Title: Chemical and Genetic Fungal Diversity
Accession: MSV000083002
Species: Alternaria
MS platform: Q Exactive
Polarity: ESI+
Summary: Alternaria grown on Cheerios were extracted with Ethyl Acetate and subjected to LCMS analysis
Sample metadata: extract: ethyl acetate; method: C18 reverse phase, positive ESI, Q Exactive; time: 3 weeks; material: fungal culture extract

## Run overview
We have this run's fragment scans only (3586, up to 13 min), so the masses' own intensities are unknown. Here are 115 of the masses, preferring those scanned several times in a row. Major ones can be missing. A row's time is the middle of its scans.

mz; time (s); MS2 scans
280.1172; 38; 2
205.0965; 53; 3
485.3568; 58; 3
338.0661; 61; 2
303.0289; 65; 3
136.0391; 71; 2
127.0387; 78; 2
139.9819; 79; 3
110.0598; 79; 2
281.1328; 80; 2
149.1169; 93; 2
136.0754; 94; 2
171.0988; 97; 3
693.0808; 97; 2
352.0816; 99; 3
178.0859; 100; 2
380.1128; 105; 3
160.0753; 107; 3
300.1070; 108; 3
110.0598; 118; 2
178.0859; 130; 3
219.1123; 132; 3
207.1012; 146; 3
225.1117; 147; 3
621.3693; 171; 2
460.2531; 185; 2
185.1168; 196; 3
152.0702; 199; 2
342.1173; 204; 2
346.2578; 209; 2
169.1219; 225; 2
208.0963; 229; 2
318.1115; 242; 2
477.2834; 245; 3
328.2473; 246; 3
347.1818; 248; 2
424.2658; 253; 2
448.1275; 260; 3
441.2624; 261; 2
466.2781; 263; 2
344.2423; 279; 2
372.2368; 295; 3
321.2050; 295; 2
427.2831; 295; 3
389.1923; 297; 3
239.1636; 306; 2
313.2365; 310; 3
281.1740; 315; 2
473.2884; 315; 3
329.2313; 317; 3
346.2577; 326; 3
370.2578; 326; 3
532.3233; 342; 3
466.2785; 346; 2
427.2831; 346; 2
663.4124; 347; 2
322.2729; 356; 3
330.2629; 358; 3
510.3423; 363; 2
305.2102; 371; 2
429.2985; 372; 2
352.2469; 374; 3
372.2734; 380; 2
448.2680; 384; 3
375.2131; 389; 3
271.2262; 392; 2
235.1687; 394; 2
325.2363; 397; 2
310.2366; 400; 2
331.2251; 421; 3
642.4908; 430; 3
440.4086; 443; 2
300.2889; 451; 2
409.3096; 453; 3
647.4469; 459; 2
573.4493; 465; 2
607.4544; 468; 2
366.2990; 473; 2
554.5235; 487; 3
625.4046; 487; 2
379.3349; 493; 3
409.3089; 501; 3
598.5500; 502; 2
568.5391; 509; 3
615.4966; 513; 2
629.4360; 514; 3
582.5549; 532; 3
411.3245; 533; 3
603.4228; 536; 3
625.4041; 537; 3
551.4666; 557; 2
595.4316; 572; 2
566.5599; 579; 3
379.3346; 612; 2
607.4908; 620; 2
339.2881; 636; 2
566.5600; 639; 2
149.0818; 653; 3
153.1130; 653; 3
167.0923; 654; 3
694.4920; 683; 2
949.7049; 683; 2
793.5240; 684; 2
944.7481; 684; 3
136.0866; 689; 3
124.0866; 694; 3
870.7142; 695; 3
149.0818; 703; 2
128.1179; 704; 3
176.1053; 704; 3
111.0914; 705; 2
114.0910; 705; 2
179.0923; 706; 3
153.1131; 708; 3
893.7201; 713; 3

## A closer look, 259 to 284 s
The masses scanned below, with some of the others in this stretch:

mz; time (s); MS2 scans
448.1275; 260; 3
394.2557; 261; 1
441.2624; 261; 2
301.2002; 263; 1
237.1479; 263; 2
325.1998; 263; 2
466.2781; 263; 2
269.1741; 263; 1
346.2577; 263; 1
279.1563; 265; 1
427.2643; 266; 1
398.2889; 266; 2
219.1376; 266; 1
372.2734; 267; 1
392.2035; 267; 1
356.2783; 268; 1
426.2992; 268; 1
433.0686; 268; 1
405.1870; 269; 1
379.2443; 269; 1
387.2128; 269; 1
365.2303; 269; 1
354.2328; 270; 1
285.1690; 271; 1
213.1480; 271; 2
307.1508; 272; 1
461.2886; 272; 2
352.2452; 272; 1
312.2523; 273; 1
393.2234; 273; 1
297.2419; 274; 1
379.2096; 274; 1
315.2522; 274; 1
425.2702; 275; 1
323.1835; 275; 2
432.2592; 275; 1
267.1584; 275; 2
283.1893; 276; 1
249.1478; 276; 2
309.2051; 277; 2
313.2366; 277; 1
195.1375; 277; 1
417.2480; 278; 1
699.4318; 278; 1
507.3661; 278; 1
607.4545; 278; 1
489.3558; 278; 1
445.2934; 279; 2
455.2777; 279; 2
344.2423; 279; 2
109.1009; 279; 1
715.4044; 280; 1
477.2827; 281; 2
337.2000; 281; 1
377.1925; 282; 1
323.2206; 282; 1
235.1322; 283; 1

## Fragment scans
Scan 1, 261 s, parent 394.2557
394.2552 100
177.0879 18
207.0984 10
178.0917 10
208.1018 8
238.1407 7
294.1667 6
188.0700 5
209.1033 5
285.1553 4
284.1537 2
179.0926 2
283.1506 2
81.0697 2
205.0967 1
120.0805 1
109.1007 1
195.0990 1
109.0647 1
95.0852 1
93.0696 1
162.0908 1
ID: Likely formula C20H37NO5 ([M+Na]+, ion C20H37NNaO5+). This scan alone may not settle the call. Confidence 0.77.

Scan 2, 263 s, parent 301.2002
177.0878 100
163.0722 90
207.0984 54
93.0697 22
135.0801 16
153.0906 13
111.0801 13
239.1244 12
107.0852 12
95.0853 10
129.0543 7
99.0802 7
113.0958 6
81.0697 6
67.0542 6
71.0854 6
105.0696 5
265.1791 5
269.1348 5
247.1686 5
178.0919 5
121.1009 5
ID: Best ion formula, uncertain: C16H29O5+. This scan alone may not settle the call. Much of the strong signal is not assigned to this ion.

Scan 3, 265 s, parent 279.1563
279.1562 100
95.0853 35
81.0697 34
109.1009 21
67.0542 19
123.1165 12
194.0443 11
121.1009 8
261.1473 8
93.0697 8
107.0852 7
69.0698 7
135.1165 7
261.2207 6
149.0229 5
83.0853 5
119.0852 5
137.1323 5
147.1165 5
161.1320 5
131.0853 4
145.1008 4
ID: Likely formula C14H24O4 ([M+Na]+, ion C14H24NaO4+). This ion alone may not settle the call. Confidence 0.85.

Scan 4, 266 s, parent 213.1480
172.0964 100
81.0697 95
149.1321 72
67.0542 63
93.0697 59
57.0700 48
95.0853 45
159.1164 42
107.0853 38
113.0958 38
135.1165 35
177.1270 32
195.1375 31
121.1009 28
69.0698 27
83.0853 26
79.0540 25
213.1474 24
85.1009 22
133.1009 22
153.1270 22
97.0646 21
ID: Precursor loses H2O to 195.1375, 2 H2O to 177.1270, 3 H2O to 159.1164, CH2O2 + H2O to 149.1321. Composition C12H21O3+; not identified further. Confidence 1.00.

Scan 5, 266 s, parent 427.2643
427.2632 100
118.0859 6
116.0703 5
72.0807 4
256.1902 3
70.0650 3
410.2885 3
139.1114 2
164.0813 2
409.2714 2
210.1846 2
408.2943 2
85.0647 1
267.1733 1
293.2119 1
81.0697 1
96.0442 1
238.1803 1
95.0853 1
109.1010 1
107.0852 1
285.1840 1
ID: By mass alone: 139.1114 C9H15O+, 118.0859 C5H12NO2+, 116.0703 C5H10NO2+, 72.0807 C4H10N+, 70.0650 C4H8N+.

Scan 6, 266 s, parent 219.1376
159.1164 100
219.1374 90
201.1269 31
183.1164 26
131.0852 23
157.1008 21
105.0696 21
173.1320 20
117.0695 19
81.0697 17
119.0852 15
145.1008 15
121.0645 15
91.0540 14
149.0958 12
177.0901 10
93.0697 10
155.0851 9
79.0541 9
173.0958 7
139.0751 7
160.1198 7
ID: Composition C14H19O2+; not identified further. Confidence 1.00.

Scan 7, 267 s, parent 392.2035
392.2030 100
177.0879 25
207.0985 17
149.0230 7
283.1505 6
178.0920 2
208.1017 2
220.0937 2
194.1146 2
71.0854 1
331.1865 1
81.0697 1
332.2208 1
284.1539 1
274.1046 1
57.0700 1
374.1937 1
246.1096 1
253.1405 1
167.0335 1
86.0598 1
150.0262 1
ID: Best ion formula, uncertain: C19H31NNaO6+. This ion alone may not settle the call. Confidence 0.53.

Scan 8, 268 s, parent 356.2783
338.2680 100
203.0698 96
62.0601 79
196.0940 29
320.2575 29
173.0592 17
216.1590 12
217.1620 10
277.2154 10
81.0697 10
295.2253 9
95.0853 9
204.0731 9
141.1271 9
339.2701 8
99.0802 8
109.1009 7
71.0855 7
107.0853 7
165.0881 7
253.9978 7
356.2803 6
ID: Precursor loses H2O to 338.2680, 2 H2O to 320.2575. Tentatively the lipid NAE 18:2;O2 (C20H37NO4, [M+H]+). Confidence 0.50.

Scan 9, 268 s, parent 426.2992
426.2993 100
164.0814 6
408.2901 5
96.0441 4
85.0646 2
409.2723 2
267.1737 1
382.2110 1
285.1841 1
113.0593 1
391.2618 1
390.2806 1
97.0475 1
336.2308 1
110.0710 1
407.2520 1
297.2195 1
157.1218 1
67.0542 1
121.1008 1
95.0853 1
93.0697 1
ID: Precursor loses NH3 to 409.2723, H2O + NH3 to 391.2618. Best ion formula, uncertain: C27H40NO3+. Confidence 0.83.

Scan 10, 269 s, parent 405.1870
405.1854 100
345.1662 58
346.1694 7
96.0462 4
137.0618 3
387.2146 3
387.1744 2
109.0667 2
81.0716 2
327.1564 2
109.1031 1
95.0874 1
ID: Precursor loses C2H4O2 to 345.1662. Likely formula C20H30O7 ([M+Na]+, ion C20H30NaO7+). This scan alone may not settle the call. Confidence 0.85.

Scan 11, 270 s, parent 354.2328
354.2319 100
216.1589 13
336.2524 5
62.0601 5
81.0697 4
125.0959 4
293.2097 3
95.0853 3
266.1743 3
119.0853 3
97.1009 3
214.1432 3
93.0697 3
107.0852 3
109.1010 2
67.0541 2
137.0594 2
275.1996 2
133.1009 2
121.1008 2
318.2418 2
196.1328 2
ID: By mass alone: 125.0959 C8H13O+, 119.0853 C9H11+, 95.0853 C7H11+, 81.0697 C6H9+, 62.0601 C2H8NO+.

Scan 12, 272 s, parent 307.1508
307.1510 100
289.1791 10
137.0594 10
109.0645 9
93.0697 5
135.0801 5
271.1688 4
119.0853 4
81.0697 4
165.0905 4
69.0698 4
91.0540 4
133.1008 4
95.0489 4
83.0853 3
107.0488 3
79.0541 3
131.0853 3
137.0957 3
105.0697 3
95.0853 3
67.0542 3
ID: Best ion formula, uncertain: C15H24NaO5+. This scan alone may not settle the call. Confidence 0.85.

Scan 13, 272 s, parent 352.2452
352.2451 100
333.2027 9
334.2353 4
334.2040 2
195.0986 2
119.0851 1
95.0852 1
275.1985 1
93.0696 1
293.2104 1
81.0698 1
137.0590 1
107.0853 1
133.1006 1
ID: Precursor loses H2O to 334.2353. Best ion formula, uncertain: C18H35NNaO4+. This ion alone may not settle the call. Confidence 0.65.

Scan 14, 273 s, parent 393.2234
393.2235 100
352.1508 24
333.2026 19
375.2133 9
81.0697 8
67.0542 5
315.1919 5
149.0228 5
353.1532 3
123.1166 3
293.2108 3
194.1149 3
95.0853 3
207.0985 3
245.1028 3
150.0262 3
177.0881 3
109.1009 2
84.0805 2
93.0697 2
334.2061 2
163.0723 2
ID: Precursor loses H2O to 375.2133, C2H4O2 to 333.2026. Likely formula C20H34O6 ([M+Na]+, ion C20H34NaO6+). Confidence 0.81.

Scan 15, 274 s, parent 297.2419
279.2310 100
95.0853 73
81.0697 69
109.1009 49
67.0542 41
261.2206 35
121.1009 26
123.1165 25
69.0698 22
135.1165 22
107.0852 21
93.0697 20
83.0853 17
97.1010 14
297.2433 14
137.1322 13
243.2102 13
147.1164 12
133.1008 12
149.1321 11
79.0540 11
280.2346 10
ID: Precursor loses H2O to 279.2310, 2 H2O to 261.2206, 3 H2O to 243.2102. Tentatively the lipid FA 18:1;O2 (C18H34O4, [M+H-H2O]+). Confidence 0.55.

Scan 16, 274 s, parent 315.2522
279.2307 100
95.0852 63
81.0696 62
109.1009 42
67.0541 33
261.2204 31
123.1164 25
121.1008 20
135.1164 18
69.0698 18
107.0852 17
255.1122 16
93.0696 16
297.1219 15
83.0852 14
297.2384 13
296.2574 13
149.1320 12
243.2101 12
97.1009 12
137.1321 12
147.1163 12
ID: Precursor loses 2 H2O to 279.2307, 3 H2O to 261.2204. Tentatively the lipid FA 18:1;O2 (C18H34O4, [M+H]+). Confidence 0.53.

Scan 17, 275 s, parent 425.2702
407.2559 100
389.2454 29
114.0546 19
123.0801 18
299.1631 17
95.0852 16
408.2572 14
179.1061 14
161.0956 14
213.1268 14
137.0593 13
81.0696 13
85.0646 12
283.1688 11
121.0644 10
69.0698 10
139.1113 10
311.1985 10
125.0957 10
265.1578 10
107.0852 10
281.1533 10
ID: By mass alone: 137.0593 C8H9O2+, 123.0801 C8H11O+, 114.0546 C5H8NO2+, 95.0852 C7H11+, 81.0696 C6H9+.

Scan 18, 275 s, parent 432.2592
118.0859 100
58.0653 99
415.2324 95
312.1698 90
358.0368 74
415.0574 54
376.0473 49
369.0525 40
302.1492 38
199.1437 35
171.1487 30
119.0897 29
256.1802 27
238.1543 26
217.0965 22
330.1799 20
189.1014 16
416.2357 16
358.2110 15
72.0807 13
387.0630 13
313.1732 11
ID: Precursor loses NH3 to 415.2324. Tentatively Tentoxin, CC(C)CC1NC(=O)C(C)N(C)C(=O)CNC(=O)C(=Cc2ccccc2)N(C)C1=O or a related isomer (C22H30N4O4, [M+NH4]+). Confidence 0.65. Class: Carboxylic acids and derivatives.

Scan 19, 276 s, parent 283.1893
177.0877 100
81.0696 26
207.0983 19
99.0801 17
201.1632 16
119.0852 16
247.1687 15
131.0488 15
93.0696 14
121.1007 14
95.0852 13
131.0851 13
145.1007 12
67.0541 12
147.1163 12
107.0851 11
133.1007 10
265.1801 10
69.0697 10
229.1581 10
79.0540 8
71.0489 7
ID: Precursor loses 2 H2O to 247.1687. Likely formula C16H26O4 ([M+H]+, ion C16H27O4+). Confidence 0.78.

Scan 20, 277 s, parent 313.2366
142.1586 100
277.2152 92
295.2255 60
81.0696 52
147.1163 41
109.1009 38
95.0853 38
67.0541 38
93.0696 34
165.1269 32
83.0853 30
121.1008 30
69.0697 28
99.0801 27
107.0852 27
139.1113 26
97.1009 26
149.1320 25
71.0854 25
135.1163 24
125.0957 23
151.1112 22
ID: Precursor loses H2O to 295.2255, 2 H2O to 277.2152. Likely formula C18H32O4 ([M+H]+, ion C18H33O4+). Confidence 0.74.

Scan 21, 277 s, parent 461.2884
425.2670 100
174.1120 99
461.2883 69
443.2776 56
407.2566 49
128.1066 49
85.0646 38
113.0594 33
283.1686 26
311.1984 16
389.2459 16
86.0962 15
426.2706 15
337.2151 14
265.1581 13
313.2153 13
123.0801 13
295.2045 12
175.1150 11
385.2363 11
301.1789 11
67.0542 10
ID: Precursor loses H2O to 443.2776, 2 H2O to 425.2670, 3 H2O to 407.2566. By mass alone: 174.1120 C8H16NO3+, 128.1066 C7H14NO+, 113.0594 C6H9O2+, 86.0962 C5H12N+, 85.0646 C5H9O+.

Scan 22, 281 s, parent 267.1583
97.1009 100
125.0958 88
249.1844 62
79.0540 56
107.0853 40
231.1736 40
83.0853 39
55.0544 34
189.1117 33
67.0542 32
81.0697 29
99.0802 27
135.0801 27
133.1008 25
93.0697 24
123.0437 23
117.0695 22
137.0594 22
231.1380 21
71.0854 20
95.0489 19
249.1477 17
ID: Composition C15H23O4+; not identified further. Confidence 1.00.

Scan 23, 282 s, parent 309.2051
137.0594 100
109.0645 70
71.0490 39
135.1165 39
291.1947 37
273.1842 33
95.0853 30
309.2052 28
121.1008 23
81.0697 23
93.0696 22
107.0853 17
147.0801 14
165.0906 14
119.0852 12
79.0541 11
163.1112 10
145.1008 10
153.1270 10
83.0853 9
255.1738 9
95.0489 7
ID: Composition C18H29O4+; not identified further. Confidence 0.99.

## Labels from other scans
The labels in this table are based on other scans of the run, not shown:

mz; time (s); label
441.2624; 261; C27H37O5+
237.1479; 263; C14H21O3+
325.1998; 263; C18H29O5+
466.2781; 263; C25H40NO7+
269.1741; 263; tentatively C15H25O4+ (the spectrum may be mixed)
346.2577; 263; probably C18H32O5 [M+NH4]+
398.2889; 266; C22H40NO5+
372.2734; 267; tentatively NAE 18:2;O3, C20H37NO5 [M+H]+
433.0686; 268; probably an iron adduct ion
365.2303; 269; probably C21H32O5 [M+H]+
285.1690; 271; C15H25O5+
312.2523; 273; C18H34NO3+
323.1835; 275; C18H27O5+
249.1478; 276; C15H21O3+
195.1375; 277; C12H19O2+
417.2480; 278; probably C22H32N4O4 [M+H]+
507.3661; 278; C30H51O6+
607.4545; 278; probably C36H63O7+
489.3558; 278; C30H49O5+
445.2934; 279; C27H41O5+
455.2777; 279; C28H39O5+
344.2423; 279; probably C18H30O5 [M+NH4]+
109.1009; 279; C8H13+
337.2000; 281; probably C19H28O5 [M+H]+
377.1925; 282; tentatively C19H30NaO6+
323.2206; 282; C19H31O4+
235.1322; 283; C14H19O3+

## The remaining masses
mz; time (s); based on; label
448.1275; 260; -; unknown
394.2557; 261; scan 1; probably C20H37NO5 [M+Na]+
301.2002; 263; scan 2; tentatively C16H29O5+ (the spectrum may be mixed)
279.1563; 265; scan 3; probably C14H24O4 [M+Na]+
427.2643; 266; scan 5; unknown
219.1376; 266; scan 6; C14H19O2+
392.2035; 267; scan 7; tentatively C19H31NNaO6+
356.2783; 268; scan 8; tentatively NAE 18:2;O2, C20H37NO4 [M+H]+
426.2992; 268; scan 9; tentatively C27H40NO3+
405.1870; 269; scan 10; probably C20H30O7 [M+Na]+
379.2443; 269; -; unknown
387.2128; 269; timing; probably [M+Na]+ of the molecule that gives 365.2303 (C21H32O5)
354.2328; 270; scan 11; unknown
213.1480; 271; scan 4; C12H21O3+
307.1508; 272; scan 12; tentatively C15H24NaO5+
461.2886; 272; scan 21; unknown
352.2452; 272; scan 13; tentatively C18H35NNaO4+
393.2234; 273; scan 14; probably C20H34O6 [M+Na]+
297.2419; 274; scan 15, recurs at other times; tentatively FA 18:1;O2, C18H34O4 [M+H-H2O]+ (perhaps background, or a peak's tail)
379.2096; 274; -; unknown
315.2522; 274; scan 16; tentatively FA 18:1;O2, C18H34O4 [M+H]+
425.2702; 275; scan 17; unknown
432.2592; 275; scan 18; tentatively Tentoxin or an isomer, C22H30N4O4 [M+NH4]+
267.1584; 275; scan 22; C15H23O4+
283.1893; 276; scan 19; probably C16H26O4 [M+H]+
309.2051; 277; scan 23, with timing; probably [M+H-H2O]+ of the molecule that gives 344.2423 (C18H30O5)
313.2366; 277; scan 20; probably C18H32O4 [M+H]+
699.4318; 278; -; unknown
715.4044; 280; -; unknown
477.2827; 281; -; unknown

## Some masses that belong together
- At 269 s, 2 masses probably come from one molecule, C21H32O5: 365.2303 [M+H]+ and 387.2128 [M+Na]+.
- At 279 s, 2 masses probably come from one molecule, C18H30O5: 344.2423 [M+NH4]+ and 309.2051 [M+H-H2O]+.